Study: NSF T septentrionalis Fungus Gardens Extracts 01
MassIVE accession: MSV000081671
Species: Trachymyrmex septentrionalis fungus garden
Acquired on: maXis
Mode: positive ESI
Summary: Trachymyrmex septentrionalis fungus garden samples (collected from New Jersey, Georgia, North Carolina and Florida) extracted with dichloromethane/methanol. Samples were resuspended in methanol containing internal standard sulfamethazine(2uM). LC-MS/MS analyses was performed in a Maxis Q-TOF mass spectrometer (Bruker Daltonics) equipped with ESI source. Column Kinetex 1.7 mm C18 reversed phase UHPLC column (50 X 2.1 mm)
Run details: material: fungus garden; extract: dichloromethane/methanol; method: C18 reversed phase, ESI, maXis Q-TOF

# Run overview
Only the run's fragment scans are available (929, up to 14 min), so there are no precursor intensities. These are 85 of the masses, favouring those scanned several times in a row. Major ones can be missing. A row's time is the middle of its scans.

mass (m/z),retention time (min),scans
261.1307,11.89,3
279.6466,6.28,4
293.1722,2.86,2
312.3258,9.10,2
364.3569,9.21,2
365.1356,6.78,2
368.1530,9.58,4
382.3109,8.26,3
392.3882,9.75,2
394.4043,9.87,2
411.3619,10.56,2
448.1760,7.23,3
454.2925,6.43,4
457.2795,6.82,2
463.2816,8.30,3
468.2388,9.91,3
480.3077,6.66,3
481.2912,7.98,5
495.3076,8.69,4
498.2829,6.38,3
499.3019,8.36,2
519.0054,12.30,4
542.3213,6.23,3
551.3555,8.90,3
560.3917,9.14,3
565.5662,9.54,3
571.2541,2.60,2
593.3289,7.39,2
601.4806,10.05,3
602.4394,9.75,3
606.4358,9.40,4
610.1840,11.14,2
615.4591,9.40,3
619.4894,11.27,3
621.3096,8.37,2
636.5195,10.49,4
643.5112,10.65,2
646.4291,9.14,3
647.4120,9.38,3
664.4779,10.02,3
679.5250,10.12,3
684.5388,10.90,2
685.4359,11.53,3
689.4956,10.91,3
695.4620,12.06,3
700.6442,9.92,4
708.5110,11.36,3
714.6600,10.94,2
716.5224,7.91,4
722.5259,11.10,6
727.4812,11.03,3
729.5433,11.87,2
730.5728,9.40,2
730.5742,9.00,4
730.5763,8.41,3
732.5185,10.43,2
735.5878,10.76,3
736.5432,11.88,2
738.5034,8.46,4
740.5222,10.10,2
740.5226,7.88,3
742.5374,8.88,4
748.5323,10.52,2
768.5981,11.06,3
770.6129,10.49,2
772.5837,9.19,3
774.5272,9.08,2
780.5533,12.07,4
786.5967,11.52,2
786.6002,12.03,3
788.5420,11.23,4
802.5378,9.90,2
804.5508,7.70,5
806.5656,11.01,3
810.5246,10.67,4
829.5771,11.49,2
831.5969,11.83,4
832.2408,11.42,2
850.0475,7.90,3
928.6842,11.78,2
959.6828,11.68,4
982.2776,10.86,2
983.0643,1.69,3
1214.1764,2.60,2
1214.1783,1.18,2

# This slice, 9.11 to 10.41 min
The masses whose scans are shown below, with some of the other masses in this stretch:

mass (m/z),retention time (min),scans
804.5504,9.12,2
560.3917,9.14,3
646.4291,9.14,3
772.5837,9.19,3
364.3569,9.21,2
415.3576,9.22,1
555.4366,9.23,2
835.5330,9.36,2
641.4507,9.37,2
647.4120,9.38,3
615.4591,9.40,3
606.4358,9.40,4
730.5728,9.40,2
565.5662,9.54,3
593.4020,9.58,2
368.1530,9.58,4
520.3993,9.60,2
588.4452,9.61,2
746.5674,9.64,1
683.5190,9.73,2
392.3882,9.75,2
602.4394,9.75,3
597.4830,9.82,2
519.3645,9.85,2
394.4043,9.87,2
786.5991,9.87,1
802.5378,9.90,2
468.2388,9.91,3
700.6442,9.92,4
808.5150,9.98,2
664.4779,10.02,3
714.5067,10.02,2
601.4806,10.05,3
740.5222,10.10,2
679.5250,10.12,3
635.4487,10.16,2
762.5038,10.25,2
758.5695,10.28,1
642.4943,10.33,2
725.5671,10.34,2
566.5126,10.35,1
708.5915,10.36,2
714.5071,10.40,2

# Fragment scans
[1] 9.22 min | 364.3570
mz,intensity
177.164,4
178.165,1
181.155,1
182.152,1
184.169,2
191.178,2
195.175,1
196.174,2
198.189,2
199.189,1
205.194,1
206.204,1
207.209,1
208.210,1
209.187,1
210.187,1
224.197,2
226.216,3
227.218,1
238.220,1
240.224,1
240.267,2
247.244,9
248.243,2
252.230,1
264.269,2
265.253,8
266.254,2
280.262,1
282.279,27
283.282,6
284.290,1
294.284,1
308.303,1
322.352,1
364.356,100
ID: Likely formula C24H45NO ([M+H]+, ion C24H46NO+). A better scan would help confirm this. Estimated probability 0.73.
Fragment ions:
364.356 precursor
282.279 C18H36NO+
265.253 C18H33O+
264.269 C18H34N+
226.216 C14H28NO+
195.175 C13H23O+
184.169 C11H22NO+
177.164 C13H21+

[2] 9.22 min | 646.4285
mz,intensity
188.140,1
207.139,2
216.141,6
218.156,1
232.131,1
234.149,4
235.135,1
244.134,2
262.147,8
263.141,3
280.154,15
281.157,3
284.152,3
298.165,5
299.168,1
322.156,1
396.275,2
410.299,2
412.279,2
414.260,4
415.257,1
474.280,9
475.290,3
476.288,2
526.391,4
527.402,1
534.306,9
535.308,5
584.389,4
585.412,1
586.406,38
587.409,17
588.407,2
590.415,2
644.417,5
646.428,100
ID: Tentative composition C35H61NNaO8+. Estimated probability 0.69.
Fragment ions:
646.428 precursor
586.406 C33H57NNaO6+
584.389 C33H55NNaO6+
526.391 C33H52NO4+
474.280 C25H41NNaO6+
414.260 C23H37NNaO4+
396.275 C22H38NO5+
298.165 C15H24NO5+
280.154 C15H22NO4+
244.134 C15H18NO2+
234.149 C14H20NO2+

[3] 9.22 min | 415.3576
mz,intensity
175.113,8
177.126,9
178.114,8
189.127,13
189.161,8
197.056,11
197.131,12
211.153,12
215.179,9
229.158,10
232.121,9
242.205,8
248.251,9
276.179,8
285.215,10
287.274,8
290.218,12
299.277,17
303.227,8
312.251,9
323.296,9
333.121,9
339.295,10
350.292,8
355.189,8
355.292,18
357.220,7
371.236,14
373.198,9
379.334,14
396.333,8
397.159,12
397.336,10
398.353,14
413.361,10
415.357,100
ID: Ion formula C28H47O2+; adduct and structure open. A better scan would help confirm this.

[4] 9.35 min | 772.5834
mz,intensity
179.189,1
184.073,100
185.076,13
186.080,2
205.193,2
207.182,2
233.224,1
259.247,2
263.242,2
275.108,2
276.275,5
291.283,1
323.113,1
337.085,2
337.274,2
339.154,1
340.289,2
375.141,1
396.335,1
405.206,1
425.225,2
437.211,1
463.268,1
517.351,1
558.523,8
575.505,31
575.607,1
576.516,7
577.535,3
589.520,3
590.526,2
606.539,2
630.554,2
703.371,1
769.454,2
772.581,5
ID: Ion formula C43H83NO8P+; adduct and structure open. Estimated probability 0.99.
Fragment ions:
772.581 precursor
575.505 C37H67O4+
558.523 C37H68NO2+
184.073 C5H15NO4P+

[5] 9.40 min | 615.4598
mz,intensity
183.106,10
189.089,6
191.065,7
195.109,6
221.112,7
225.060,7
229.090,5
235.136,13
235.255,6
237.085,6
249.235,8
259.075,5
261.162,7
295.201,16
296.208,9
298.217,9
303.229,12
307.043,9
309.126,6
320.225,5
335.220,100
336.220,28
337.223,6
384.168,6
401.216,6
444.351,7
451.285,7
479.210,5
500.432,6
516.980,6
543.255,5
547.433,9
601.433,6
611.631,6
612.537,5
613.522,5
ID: Tentative composition C36H64NaO6+. A better scan would help confirm this. Estimated probability 0.75.
Fragment ions:
303.229 C18H32NaO2+
189.089 C10H14NaO2+

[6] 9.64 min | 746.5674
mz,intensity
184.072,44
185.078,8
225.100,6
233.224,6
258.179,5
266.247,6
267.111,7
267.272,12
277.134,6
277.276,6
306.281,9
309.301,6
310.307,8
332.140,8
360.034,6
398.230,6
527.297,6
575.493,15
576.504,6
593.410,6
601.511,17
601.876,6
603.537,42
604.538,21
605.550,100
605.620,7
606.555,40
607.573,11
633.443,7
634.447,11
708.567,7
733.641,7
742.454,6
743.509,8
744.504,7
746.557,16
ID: Ion formula C41H81NO8P+; adduct and structure open. Estimated probability 0.98. Class: Glycerophospholipids.
Fragment ions:
605.550 C39H73O4+
398.230 C17H37NO7P+
332.140 C18H23NO3P+
266.247 C17H32NO+
184.072 C5H15NO4P+

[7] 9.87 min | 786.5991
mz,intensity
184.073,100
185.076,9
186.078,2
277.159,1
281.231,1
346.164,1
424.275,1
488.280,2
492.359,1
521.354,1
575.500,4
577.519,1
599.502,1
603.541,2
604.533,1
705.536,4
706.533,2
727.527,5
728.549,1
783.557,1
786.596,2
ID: Ion formula C44H85NO8P+; adduct and structure open. Estimated probability 1.00. Class: Glycerophospholipids.
Fragment ions:
786.596 precursor
727.527 C41H76O8P+
575.500 C37H67O4+
184.073 C5H15NO4P+

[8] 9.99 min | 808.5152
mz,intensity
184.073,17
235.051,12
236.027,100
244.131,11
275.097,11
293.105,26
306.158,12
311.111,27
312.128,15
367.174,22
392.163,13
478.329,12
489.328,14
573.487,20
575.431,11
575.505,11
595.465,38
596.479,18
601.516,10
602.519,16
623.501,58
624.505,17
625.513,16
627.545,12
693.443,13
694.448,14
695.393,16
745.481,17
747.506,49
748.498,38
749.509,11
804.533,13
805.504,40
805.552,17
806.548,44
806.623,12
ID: Level 3: PS 38:6 | C44H74NO10P | [M+H]+. Sum composition; the individual chains are not resolved.
Fragment ions:
745.481 C43H70O8P+
695.393 C37H60O10P+
601.516 C39H69O4+
575.431 C35H59O6+
573.487 C37H65O4+
478.329 C24H49NO6P+
367.174 C19H27O7+
311.111 C15H19O7+
293.105 C18H15NO3+•
244.131 C8H23NO5P+
235.051 C12H12O3P+

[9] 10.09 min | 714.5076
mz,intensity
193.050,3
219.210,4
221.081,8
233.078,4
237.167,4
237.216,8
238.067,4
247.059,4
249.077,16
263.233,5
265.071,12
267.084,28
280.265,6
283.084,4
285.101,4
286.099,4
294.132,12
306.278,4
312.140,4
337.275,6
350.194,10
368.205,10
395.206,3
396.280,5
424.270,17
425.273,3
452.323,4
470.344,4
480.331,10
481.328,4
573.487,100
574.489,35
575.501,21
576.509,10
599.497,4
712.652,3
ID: phosphatidylethanolamine; PE 34:3; C39H72NO8P; [M+H]+.
Fragment ions:
575.501 C37H67O4+
573.487 C37H65O4+
481.328 C24H50O7P+
350.194 C19H28NO5+
306.278 C20H36NO+
249.077 C13H13O5+
221.081 C12H13O4+

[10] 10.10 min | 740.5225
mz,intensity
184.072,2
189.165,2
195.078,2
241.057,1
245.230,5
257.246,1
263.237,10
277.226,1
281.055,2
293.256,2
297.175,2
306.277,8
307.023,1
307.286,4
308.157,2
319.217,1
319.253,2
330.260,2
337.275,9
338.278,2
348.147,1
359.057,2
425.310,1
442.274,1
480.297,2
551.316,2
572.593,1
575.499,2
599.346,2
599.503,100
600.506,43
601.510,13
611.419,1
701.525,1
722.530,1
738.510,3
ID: Level 3: PE 36:4 | C41H74NO8P | [M+H]+.
Fragment ions:
599.503 C39H67O4+
337.275 C21H37O3+
263.237 C18H31O+

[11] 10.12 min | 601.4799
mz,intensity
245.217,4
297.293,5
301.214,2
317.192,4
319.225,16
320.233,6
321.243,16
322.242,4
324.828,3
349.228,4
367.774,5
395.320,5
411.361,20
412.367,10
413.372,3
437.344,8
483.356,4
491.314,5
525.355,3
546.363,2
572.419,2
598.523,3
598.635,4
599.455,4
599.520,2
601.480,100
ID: Tentative composition C36H66NaO5+. This ion alone may not settle the call.

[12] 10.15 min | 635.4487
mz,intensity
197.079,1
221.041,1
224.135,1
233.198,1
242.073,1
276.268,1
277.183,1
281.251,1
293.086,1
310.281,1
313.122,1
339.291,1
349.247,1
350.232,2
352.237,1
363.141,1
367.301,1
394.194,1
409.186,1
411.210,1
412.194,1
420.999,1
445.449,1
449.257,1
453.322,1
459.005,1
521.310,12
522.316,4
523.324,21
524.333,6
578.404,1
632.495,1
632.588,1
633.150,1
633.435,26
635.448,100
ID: Tentative composition C35H64NaO8+. This ion alone may not settle the call. Estimated probability 0.82.
Fragment ions:
635.448 precursor
523.324 C27H48NaO8+
521.310 C27H46NaO8+
197.079 C8H14NaO4+

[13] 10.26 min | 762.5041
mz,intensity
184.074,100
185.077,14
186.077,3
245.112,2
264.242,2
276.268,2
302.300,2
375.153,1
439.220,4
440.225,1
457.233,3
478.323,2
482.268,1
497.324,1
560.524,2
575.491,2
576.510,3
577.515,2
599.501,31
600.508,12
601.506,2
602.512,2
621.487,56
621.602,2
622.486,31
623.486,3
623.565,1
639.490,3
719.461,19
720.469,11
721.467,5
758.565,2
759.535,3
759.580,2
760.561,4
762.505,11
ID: Ion formula C41H74NNaO8P+; adduct and structure open. Estimated probability 0.96. Class: Glycerophospholipids.
Fragment ions:
762.505 precursor
720.469 C39H70NaO8P+•
719.461 C39H69NaO8P+

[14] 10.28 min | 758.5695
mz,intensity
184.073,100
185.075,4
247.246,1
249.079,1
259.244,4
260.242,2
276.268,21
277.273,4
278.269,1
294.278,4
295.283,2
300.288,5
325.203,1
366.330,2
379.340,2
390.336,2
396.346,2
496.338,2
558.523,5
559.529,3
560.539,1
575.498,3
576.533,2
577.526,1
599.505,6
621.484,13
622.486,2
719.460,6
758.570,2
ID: Lipid: PC 34:2 (C42H80NO8P, [M+H]+).
Fragment ions:
758.570 precursor
621.484 C34H70O7P+
599.505 C39H67O4+
558.523 C37H68NO2+
300.288 C18H38NO2+
276.268 C19H34N+
184.073 C5H15NO4P+

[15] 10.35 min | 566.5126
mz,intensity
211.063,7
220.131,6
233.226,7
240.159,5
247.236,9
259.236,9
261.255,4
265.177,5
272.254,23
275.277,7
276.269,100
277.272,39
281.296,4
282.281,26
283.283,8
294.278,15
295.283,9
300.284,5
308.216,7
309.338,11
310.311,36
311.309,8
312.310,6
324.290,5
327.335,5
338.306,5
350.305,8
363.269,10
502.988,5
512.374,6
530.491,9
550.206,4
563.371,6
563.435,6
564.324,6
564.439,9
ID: Ion formula C35H68NO4+; adduct and structure open. Estimated probability 0.91.
Fragment ions:
530.491 C35H64NO2+
350.305 C22H40NO2+
338.306 C21H40NO2+
324.290 C20H38NO2+
310.311 C20H40NO+
294.278 C19H36NO+
276.269 C19H34N+
240.159 C13H22NO3+
233.226 C17H29+

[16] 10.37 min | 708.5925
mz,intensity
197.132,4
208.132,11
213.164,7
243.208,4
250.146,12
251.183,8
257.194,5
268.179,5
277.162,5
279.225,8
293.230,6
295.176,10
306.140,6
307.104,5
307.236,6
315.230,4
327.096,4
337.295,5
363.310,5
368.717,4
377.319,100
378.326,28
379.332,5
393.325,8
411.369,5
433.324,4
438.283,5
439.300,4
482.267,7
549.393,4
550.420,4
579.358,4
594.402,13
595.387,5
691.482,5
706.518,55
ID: Tentative composition C46H78NO4+. A better scan would help confirm this. Estimated probability 0.77.
Fragment ions:
378.326 C28H42+•
377.319 C28H41+
213.164 C16H21+

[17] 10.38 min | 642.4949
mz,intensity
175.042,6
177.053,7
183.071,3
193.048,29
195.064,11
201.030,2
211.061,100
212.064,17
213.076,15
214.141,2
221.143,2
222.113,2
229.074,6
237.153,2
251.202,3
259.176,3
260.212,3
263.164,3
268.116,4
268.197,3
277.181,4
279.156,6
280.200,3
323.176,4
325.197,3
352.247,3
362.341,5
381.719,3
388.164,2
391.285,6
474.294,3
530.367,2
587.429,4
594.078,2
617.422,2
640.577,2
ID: Likely formula C36H64O8 ([M+NH4]+, ion C36H68NO8+). This ion alone may not settle the call. Estimated probability 0.80.
Fragment ions:
362.341 C24H44NO+
213.076 C10H13O5+
211.061 C10H11O5+
193.048 C10H9O4+

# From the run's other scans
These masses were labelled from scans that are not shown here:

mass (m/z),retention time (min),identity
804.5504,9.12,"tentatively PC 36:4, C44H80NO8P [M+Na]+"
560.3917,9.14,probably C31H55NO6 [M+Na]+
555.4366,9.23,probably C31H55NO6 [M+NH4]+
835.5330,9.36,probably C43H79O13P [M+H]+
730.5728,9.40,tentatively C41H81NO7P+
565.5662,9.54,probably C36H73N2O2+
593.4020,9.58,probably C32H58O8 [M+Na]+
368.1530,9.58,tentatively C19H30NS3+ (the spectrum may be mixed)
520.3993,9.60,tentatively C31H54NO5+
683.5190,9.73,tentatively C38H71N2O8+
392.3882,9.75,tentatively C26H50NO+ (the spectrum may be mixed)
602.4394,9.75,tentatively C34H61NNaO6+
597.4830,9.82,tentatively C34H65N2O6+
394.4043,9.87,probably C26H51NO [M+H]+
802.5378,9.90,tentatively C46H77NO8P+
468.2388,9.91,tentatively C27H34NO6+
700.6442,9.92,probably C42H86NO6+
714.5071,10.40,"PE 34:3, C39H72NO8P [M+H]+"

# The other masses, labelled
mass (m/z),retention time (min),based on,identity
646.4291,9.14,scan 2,tentatively C35H61NNaO8+
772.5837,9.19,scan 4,C43H83NO8P+
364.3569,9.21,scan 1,probably C24H45NO [M+H]+
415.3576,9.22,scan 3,probably C28H47O2+
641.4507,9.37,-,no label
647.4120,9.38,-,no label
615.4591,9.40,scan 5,tentatively C36H64NaO6+
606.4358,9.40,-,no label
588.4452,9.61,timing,probably [M+NH4]+ of the molecule that gives 593.4020 (C32H58O8)
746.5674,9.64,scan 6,C41H81NO8P+
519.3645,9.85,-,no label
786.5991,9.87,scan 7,C44H85NO8P+
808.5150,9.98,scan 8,"PS 38:6, C44H74NO10P [M+H]+"
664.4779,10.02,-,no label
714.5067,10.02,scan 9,"PE 34:3, C39H72NO8P [M+H]+"
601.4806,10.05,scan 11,tentatively C36H66NaO5+
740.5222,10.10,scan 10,"PE 36:4, C41H74NO8P [M+H]+"
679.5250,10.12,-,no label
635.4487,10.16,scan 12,tentatively C35H64NaO8+
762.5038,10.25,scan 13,C41H74NNaO8P+
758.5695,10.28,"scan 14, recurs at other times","PC 34:2, C42H80NO8P [M+H]+ (perhaps background, or a peak's tail)"
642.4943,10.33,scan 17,probably C36H64O8 [M+NH4]+
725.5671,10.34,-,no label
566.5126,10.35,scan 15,C35H68NO4+
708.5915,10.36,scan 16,tentatively C46H78NO4+

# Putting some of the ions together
- At 9.58 min, 2 masses probably come from one molecule, C32H58O8: 593.4020 [M+Na]+ and 588.4452 [M+NH4]+.